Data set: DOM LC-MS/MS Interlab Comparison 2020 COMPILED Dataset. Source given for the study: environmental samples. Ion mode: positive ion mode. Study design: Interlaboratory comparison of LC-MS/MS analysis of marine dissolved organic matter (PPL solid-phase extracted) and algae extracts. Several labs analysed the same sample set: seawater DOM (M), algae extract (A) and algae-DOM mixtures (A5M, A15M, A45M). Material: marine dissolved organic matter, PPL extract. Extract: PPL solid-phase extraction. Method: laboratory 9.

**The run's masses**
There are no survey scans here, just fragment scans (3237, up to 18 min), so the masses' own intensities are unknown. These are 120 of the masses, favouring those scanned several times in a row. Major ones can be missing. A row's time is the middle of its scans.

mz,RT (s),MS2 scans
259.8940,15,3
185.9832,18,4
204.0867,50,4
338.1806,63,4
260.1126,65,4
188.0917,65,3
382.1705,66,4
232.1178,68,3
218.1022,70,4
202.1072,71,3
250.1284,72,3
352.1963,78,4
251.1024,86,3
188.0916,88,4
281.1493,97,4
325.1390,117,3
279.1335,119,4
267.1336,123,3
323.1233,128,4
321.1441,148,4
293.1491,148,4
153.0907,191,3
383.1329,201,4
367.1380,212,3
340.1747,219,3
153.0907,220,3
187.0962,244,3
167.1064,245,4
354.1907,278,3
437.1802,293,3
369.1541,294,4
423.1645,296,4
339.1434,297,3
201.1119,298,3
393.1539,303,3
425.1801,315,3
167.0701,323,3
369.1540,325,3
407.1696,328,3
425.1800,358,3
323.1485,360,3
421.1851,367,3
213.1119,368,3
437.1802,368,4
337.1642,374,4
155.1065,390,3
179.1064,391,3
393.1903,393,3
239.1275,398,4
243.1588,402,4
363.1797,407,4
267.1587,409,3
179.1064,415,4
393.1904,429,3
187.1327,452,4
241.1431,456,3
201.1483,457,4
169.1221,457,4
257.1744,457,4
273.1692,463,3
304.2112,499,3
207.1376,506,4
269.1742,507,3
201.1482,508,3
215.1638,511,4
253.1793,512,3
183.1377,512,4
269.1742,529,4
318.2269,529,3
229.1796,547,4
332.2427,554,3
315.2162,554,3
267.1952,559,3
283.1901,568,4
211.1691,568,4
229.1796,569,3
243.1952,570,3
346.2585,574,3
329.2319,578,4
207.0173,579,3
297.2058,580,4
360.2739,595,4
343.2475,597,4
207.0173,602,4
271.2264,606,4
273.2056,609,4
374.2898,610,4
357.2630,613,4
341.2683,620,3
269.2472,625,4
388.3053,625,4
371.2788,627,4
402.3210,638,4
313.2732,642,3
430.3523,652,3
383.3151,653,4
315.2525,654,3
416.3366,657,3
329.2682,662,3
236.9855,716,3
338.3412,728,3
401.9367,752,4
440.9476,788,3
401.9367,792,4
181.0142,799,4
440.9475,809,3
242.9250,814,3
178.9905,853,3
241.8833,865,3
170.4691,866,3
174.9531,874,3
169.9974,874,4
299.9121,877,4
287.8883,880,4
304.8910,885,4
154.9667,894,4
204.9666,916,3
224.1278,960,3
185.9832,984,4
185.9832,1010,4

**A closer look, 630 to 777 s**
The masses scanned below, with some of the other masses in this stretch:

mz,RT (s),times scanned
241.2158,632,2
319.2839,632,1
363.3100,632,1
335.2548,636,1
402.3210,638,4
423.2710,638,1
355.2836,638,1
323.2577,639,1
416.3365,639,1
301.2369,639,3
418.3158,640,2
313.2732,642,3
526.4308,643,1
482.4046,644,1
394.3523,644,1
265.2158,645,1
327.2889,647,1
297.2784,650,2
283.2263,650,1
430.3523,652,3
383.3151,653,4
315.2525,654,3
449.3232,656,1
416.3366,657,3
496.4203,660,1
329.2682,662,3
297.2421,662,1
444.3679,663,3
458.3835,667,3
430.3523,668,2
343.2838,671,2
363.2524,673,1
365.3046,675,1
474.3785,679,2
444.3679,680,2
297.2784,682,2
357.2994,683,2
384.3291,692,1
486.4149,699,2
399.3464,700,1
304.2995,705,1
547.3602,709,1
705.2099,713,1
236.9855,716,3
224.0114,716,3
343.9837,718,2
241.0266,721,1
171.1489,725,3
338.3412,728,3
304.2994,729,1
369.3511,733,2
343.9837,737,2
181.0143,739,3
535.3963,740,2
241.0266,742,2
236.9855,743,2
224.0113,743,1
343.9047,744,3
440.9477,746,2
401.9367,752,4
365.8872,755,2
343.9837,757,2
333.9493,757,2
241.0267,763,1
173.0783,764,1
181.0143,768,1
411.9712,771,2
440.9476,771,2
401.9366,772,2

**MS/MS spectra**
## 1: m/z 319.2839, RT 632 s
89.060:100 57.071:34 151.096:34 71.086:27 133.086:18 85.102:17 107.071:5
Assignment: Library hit: Triethylene Glycol Monododecyl Ether; C18H38O4; [M+H]+; CCCCCCCCCCCCOCCOCCOCCO. Chain isomers are possible.
Peaks:
m/z 57.071 C4H9+
m/z 71.086 C5H11+
m/z 85.102 C6H13+
m/z 107.071 C4H11O3+
m/z 151.096 C6H15O4+

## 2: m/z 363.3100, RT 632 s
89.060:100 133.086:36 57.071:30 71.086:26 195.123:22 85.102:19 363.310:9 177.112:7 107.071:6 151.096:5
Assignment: Neutral formula C20H42O5 ([M+H]+); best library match 3,6,9,12-Tetraoxatetracosan-1-ol, SMILES CCCCCCCCCCCCOCCOCCOCCOCCO. Branching and double-bond position are not determined by this spectrum.
Peaks:
m/z 57.071 C4H9+
m/z 71.086 C5H11+
m/z 85.102 C6H13+
m/z 107.071 C4H11O3+
m/z 151.096 C6H15O4+
m/z 195.123 C8H19O5+
m/z 363.310 C20H43O5+ precursor

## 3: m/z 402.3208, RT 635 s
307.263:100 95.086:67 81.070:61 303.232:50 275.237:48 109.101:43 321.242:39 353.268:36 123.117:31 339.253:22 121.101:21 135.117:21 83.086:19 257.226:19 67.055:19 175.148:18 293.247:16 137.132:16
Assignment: Ion C22H44NO5+, likely [M+NH4]+ of C22H40O5; structure open.
Peaks:
m/z 67.055 C5H7+
m/z 81.070 C6H9+
m/z 83.086 C6H11+
m/z 95.086 C7H11+
m/z 109.101 C8H13+
m/z 121.101 C9H13+
m/z 123.117 C9H15+
m/z 135.117 C10H15+
m/z 137.132 C10H17+
m/z 175.148 C13H19+
m/z 257.226 C19H29+
m/z 275.237 C19H31O+
m/z 293.247 C19H33O2+
m/z 303.232 C20H31O2+
m/z 307.263 C20H35O2+
m/z 321.242 C20H33O3+
m/z 339.253 C20H35O4+

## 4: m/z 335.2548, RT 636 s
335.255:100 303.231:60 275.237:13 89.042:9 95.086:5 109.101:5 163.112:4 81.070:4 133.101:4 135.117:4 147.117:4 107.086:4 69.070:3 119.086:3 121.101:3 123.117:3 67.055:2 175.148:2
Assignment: Ion formula C19H36NaO3+; adduct and structure open. Another ion of the same compound would help confirm this.

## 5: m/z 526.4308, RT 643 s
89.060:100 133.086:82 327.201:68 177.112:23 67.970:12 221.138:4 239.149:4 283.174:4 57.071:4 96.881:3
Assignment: Ion C27H60NO8+, likely [M+NH4]+ of C27H56O8; structure open. Likely class: Organooxygen compounds.
Structure candidates for C27H56O8 [M+NH4]+, most likely first:
19% CCCCCCCCCCCCCOCCOCCOCCOCCOCCOCCOCCO
10% CCCCCCCCCCCC(C)OCCOCCOCCOCCOCCOCCOCCO (in silico)
71% something else
Peaks:
m/z 239.149 C10H23O6+

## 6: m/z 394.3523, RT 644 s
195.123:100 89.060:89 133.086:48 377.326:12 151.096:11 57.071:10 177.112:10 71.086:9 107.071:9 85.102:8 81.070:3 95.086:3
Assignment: Ion C21H48NO5+, likely [M+NH4]+ of C21H44O5; structure open. Likely class: Organooxygen compounds.
Peaks:
m/z 57.071 C4H9+
m/z 71.086 C5H11+
m/z 85.102 C6H13+
m/z 107.071 C4H11O3+
m/z 151.096 C6H15O4+
m/z 195.123 C8H19O5+

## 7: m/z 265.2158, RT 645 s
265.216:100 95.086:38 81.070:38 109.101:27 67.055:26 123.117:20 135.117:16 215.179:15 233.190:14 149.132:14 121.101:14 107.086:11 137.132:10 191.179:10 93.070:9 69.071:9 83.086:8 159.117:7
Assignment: Ion formula C17H29O2+; adduct and structure open. May be an in-source fragment.
Peaks:
m/z 67.055 C5H7+
m/z 69.071 C5H9+
m/z 81.070 C6H9+
m/z 83.086 C6H11+
m/z 93.070 C7H9+
m/z 95.086 C7H11+
m/z 107.086 C8H11+
m/z 109.101 C8H13+
m/z 121.101 C9H13+
m/z 123.117 C9H15+
m/z 135.117 C10H15+
m/z 137.132 C10H17+
m/z 149.132 C11H17+
m/z 191.179 C14H23+ (loss of C3H6O2)
m/z 215.179 C16H23+
m/z 233.190 C16H25O+ (loss of CH4O)
m/z 265.216 C17H29O2+ precursor

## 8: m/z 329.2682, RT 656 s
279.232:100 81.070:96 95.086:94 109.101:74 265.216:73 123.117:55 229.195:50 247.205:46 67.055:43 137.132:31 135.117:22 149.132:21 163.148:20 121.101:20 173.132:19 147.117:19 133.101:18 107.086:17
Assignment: Ion C19H37O4+, likely [M+H]+ of C19H36O4; structure open.
Peaks:
m/z 67.055 C5H7+
m/z 81.070 C6H9+
m/z 95.086 C7H11+
m/z 107.086 C8H11+
m/z 109.101 C8H13+
m/z 121.101 C9H13+
m/z 123.117 C9H15+
m/z 133.101 C10H13+
m/z 135.117 C10H15+
m/z 137.132 C10H17+
m/z 147.117 C11H15+
m/z 149.132 C11H17+
m/z 163.148 C12H19+
m/z 173.132 C13H17+
m/z 229.195 C17H25+
m/z 247.205 C17H27O+
m/z 265.216 C17H29O2+
m/z 279.232 C18H31O2+

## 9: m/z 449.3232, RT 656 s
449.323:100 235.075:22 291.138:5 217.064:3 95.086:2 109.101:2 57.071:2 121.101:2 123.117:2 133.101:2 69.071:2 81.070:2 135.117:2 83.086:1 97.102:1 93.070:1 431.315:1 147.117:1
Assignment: Ion formula C25H46NaO5+; adduct and structure open. Another ion of the same compound would help confirm this.

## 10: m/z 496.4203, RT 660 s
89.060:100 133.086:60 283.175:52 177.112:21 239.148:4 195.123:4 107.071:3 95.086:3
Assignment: Ion C26H58NO7+, likely [M+NH4]+ of C26H54O7; structure open.
Peaks:
m/z 283.175 C12H27O7+

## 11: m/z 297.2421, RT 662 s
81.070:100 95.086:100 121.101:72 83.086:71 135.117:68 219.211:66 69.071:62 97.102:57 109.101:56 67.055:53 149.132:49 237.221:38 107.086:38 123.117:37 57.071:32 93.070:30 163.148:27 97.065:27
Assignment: Ion formula C18H33O3+; adduct and structure open.
Peaks:
m/z 57.071 C4H9+
m/z 67.055 C5H7+
m/z 69.071 C5H9+
m/z 81.070 C6H9+
m/z 83.086 C6H11+
m/z 93.070 C7H9+
m/z 95.086 C7H11+
m/z 97.065 C6H9O+
m/z 97.102 C7H13+
m/z 107.086 C8H11+
m/z 109.101 C8H13+
m/z 121.101 C9H13+
m/z 123.117 C9H15+
m/z 135.117 C10H15+
m/z 149.132 C11H17+
m/z 163.148 C12H19+
m/z 219.211 C16H27+ (loss of C2H6O3)
m/z 237.221 C16H29O+ (loss of C2H4O2)

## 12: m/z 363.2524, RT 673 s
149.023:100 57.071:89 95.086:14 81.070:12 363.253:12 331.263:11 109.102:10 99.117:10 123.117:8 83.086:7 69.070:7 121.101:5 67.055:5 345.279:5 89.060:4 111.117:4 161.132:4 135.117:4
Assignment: [M+H]+ of C22H34O4; a weak lead is Diheptyl phthalate, CCCCCCCOC(=O)c1ccccc1C(=O)OCCCCCCC or something close to it. Likely class: Benzene and substituted derivatives.
Peaks:
m/z 57.071 C4H9+
m/z 67.055 C5H7+
m/z 69.070 C5H9+
m/z 81.070 C6H9+
m/z 83.086 C6H11+
m/z 95.086 C7H11+
m/z 99.117 C7H15+
m/z 109.102 C8H13+
m/z 121.101 C9H13+
m/z 123.117 C9H15+
m/z 149.023 C8H5O3+
m/z 363.253 C22H35O4+ precursor

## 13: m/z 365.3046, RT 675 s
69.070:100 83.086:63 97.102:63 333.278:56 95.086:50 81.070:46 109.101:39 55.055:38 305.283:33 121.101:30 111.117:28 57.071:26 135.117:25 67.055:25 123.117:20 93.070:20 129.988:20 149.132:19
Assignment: Tentatively the lipid FA 22:2;O2 methyl ester (C23H42O4, [M+H-H2O]+).
Peaks:
m/z 55.055 C4H7+
m/z 57.071 C4H9+
m/z 67.055 C5H7+
m/z 69.070 C5H9+
m/z 81.070 C6H9+
m/z 83.086 C6H11+
m/z 93.070 C7H9+
m/z 95.086 C7H11+
m/z 97.102 C7H13+
m/z 109.101 C8H13+
m/z 111.117 C8H15+
m/z 121.101 C9H13+
m/z 123.117 C9H15+
m/z 135.117 C10H15+
m/z 149.132 C11H17+

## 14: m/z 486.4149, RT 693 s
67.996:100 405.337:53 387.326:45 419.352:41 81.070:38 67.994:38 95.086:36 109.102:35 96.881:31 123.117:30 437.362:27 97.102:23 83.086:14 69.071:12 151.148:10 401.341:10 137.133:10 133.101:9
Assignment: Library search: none. No formula scored well. Small ions: 137.133 C10H17+, 133.101 C10H13+, 123.117 C9H15+, 109.102 C8H13+, 97.102 C7H13+, 95.086 C7H11+, 83.086 C6H11+, 81.070 C6H9+.

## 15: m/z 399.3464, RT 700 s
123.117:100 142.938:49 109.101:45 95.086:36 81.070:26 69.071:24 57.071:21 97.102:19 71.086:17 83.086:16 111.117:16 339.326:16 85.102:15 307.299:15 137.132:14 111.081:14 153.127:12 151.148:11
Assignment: Ion C24H47O4+, likely [M+H]+ of C24H46O4; structure open.
Peaks:
m/z 57.071 C4H9+
m/z 69.071 C5H9+
m/z 71.086 C5H11+
m/z 81.070 C6H9+
m/z 83.086 C6H11+
m/z 85.102 C6H13+
m/z 95.086 C7H11+
m/z 97.102 C7H13+
m/z 109.101 C8H13+
m/z 111.081 C7H11O+
m/z 111.117 C8H15+
m/z 123.117 C9H15+
m/z 137.132 C10H17+
m/z 151.148 C11H19+
m/z 153.127 C10H17O+
m/z 339.326 C22H43O2+ (loss of C2H4O2)

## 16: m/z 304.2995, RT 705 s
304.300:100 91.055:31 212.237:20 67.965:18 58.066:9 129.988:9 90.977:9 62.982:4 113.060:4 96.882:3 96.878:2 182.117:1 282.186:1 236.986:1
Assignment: Ion formula C21H38N+; adduct and structure open. Likely class: Benzene and substituted derivatives.
Peaks:
m/z 58.066 C3H8N+
m/z 91.055 C7H7+
m/z 212.237 C14H30N+ (loss of C7H8)
m/z 304.300 C21H38N+ precursor

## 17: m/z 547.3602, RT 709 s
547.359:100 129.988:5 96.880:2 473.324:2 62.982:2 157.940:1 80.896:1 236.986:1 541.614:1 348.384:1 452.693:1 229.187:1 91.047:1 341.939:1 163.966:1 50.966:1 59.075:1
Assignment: Best ion formula, uncertain: C27H56KO8+. Another ion of the same compound would help confirm this.

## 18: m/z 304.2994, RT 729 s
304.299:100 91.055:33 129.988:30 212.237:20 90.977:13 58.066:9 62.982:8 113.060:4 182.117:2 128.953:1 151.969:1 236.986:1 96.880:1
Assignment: Ion formula C21H38N+; adduct and structure open.
Peaks:
m/z 58.066 C3H8N+
m/z 91.055 C7H7+
m/z 212.237 C14H30N+ (loss of C7H8)
m/z 304.299 C21H38N+ precursor

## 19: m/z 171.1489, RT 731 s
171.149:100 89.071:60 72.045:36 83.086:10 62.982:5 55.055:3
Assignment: Ion C9H19N2O+, likely [M+H]+ of C9H18N2O; structure open.
Structure candidates for C9H18N2O [M+H]+, most likely first:
28% 3-Cyclohexyl-1,1-dimethylurea, CN(C)C(=O)NC1CCCCC1
72% something else
Peaks:
m/z 55.055 C4H7+
m/z 72.045 C3H6NO+ (loss of C6H13N)
m/z 83.086 C6H11+ (loss of C3H8N2O)
m/z 89.071 C3H9N2O+ (loss of C6H10)
m/z 171.149 C9H19N2O+ precursor

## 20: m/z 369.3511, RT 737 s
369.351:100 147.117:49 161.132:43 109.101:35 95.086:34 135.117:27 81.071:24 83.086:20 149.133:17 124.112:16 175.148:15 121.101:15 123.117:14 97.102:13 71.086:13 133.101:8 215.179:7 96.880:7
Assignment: Ion formula C27H45+; adduct and structure open. Likely class: Steroids and steroid derivatives.
Structure candidates, most likely first:
18% Cholestan-3-One, CC(C)CCCC(C)C1CCC2C3CCC4CC(=O)CCC4(C)C3CCC12C as [M+H-H2O]+
7% 5-beta-cholestan-3-beta,6-beta-diol, CC(C)CCCC(C)C1CCC2C3CC(O)C4CC(O)CCC4(C)C3CCC12C as [M+H-2H2O]+
6% 5beta-cholestane-3alpha,7alpha-diol, CC(C)CCCC(C)C1CCC2C3C(O)CC4CC(O)CCC4(C)C3CCC12C as [M+H-2H2O]+
6% 5alpha-Hydroxycholesterol, CC(C)CCCC(C)C1CCC2C3CCC4(O)CC(O)CCC4(C)C3CCC12C as [M+H-2H2O]+
5% CC(C)CCCC(C)C1CCC2C3CCC4CC(O)CC(O)C4(C)C3CCC12C as [M+H-2H2O]+
58% something else
Peaks:
m/z 71.086 C5H11+
m/z 81.071 C6H9+
m/z 83.086 C6H11+
m/z 95.086 C7H11+
m/z 97.102 C7H13+
m/z 109.101 C8H13+
m/z 121.101 C9H13+
m/z 123.117 C9H15+
m/z 133.101 C10H13+
m/z 135.117 C10H15+
m/z 147.117 C11H15+
m/z 149.133 C11H17+
m/z 161.132 C12H17+
m/z 175.148 C13H19+
m/z 215.179 C16H23+
m/z 369.351 C27H45+ precursor

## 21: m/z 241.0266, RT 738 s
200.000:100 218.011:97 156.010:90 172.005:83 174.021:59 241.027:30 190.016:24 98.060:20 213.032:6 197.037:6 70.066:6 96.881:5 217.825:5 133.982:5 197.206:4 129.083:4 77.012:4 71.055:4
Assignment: Reads as iron adduct ion (FeC8H13N2O3+).

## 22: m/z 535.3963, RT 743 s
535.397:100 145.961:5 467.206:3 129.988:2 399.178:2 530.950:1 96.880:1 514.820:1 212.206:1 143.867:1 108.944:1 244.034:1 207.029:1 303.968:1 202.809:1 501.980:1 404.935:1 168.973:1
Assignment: Ion formula C30H56NaO6+; adduct and structure open. Another ion of the same compound would help confirm this.

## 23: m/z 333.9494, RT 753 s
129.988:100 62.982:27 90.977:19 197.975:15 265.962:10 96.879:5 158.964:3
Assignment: Reads as inorganic or metal-containing ion.

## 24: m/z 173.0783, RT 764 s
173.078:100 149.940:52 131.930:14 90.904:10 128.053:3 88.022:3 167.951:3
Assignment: Best ion formula, uncertain: C6H14NaO4+.

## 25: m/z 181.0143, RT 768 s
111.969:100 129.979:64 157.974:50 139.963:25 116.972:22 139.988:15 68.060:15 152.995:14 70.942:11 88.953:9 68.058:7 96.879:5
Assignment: Reads as inorganic or metal-containing ion.

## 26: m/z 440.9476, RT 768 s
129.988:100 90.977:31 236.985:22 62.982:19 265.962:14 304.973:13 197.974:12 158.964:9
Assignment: Reads as inorganic or metal-containing ion.

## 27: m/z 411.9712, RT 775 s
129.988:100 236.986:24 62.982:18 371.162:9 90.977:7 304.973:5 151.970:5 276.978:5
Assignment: Reads as inorganic or metal-containing ion.

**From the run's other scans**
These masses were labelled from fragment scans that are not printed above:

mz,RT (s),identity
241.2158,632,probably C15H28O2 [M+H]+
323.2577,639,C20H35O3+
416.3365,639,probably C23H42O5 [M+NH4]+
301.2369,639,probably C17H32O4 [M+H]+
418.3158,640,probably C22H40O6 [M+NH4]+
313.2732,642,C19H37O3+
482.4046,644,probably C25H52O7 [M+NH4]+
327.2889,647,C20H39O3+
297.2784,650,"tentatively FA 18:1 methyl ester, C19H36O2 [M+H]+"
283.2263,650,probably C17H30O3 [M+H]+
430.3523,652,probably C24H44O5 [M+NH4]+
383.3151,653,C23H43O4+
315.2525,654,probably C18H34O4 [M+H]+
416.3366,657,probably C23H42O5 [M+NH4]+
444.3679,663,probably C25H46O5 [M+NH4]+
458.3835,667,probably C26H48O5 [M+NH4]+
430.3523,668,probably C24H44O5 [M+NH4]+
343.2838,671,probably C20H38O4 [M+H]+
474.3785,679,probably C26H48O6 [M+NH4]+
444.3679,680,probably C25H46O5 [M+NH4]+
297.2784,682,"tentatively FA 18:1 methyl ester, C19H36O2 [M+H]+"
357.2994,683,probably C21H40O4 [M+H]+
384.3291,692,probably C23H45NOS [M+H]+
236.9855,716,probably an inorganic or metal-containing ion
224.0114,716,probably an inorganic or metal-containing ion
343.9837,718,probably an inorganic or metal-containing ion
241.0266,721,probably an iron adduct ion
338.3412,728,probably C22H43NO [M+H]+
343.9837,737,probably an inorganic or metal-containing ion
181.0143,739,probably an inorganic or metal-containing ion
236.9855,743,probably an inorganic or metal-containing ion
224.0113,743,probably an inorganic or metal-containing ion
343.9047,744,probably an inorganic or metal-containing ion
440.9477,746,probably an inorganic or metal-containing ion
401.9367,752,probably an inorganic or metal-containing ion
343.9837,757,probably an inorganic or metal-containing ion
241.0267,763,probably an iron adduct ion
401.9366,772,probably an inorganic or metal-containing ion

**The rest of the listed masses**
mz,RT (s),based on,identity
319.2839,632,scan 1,"putatively Triethylene Glycol Monododecyl Ether or an isomer, C18H38O4 [M+H]+, usually a lab contaminant"
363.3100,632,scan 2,"putatively 3,6,9,12-Tetraoxatetracosan-1-ol or an isomer, C20H42O5 [M+H]+, usually a lab contaminant"
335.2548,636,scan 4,probably C19H36NaO3+
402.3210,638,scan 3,probably C22H40O5 [M+NH4]+
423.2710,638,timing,probably [M+Na]+ of the molecule that gives 418.3158 (C22H40O6)
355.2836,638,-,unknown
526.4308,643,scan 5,probably C27H56O8 [M+NH4]+
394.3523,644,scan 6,probably C21H44O5 [M+NH4]+
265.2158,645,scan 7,C17H29O2+
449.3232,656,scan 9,probably C25H46NaO5+
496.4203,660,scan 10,probably C26H54O7 [M+NH4]+
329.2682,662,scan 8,probably C19H36O4 [M+H]+
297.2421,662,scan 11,C18H33O3+
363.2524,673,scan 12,"tentatively Diheptyl phthalate or an isomer, C22H34O4 [M+H]+, usually a lab contaminant"
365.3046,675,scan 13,"tentatively FA 22:2;O2 methyl ester, C23H42O4 [M+H-H2O]+"
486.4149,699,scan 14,unknown
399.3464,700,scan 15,probably C24H46O4 [M+H]+
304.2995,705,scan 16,C21H38N+
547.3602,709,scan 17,tentatively C27H56KO8+
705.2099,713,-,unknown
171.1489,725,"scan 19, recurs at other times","probably C9H18N2O [M+H]+ (perhaps background, or a peak's tail)"
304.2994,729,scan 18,C21H38N+
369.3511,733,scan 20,C27H45+
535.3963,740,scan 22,probably C30H56NaO6+
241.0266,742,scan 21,probably an iron adduct ion
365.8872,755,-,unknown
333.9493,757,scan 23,probably an inorganic or metal-containing ion
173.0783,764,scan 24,tentatively C6H14NaO4+
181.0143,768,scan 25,probably an inorganic or metal-containing ion
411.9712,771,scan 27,probably an inorganic or metal-containing ion
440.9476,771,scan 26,probably an inorganic or metal-containing ion

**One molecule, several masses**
- At 640 s, 2 masses probably come from one molecule, C22H40O6: 418.3158 [M+NH4]+ and 423.2710 [M+Na]+.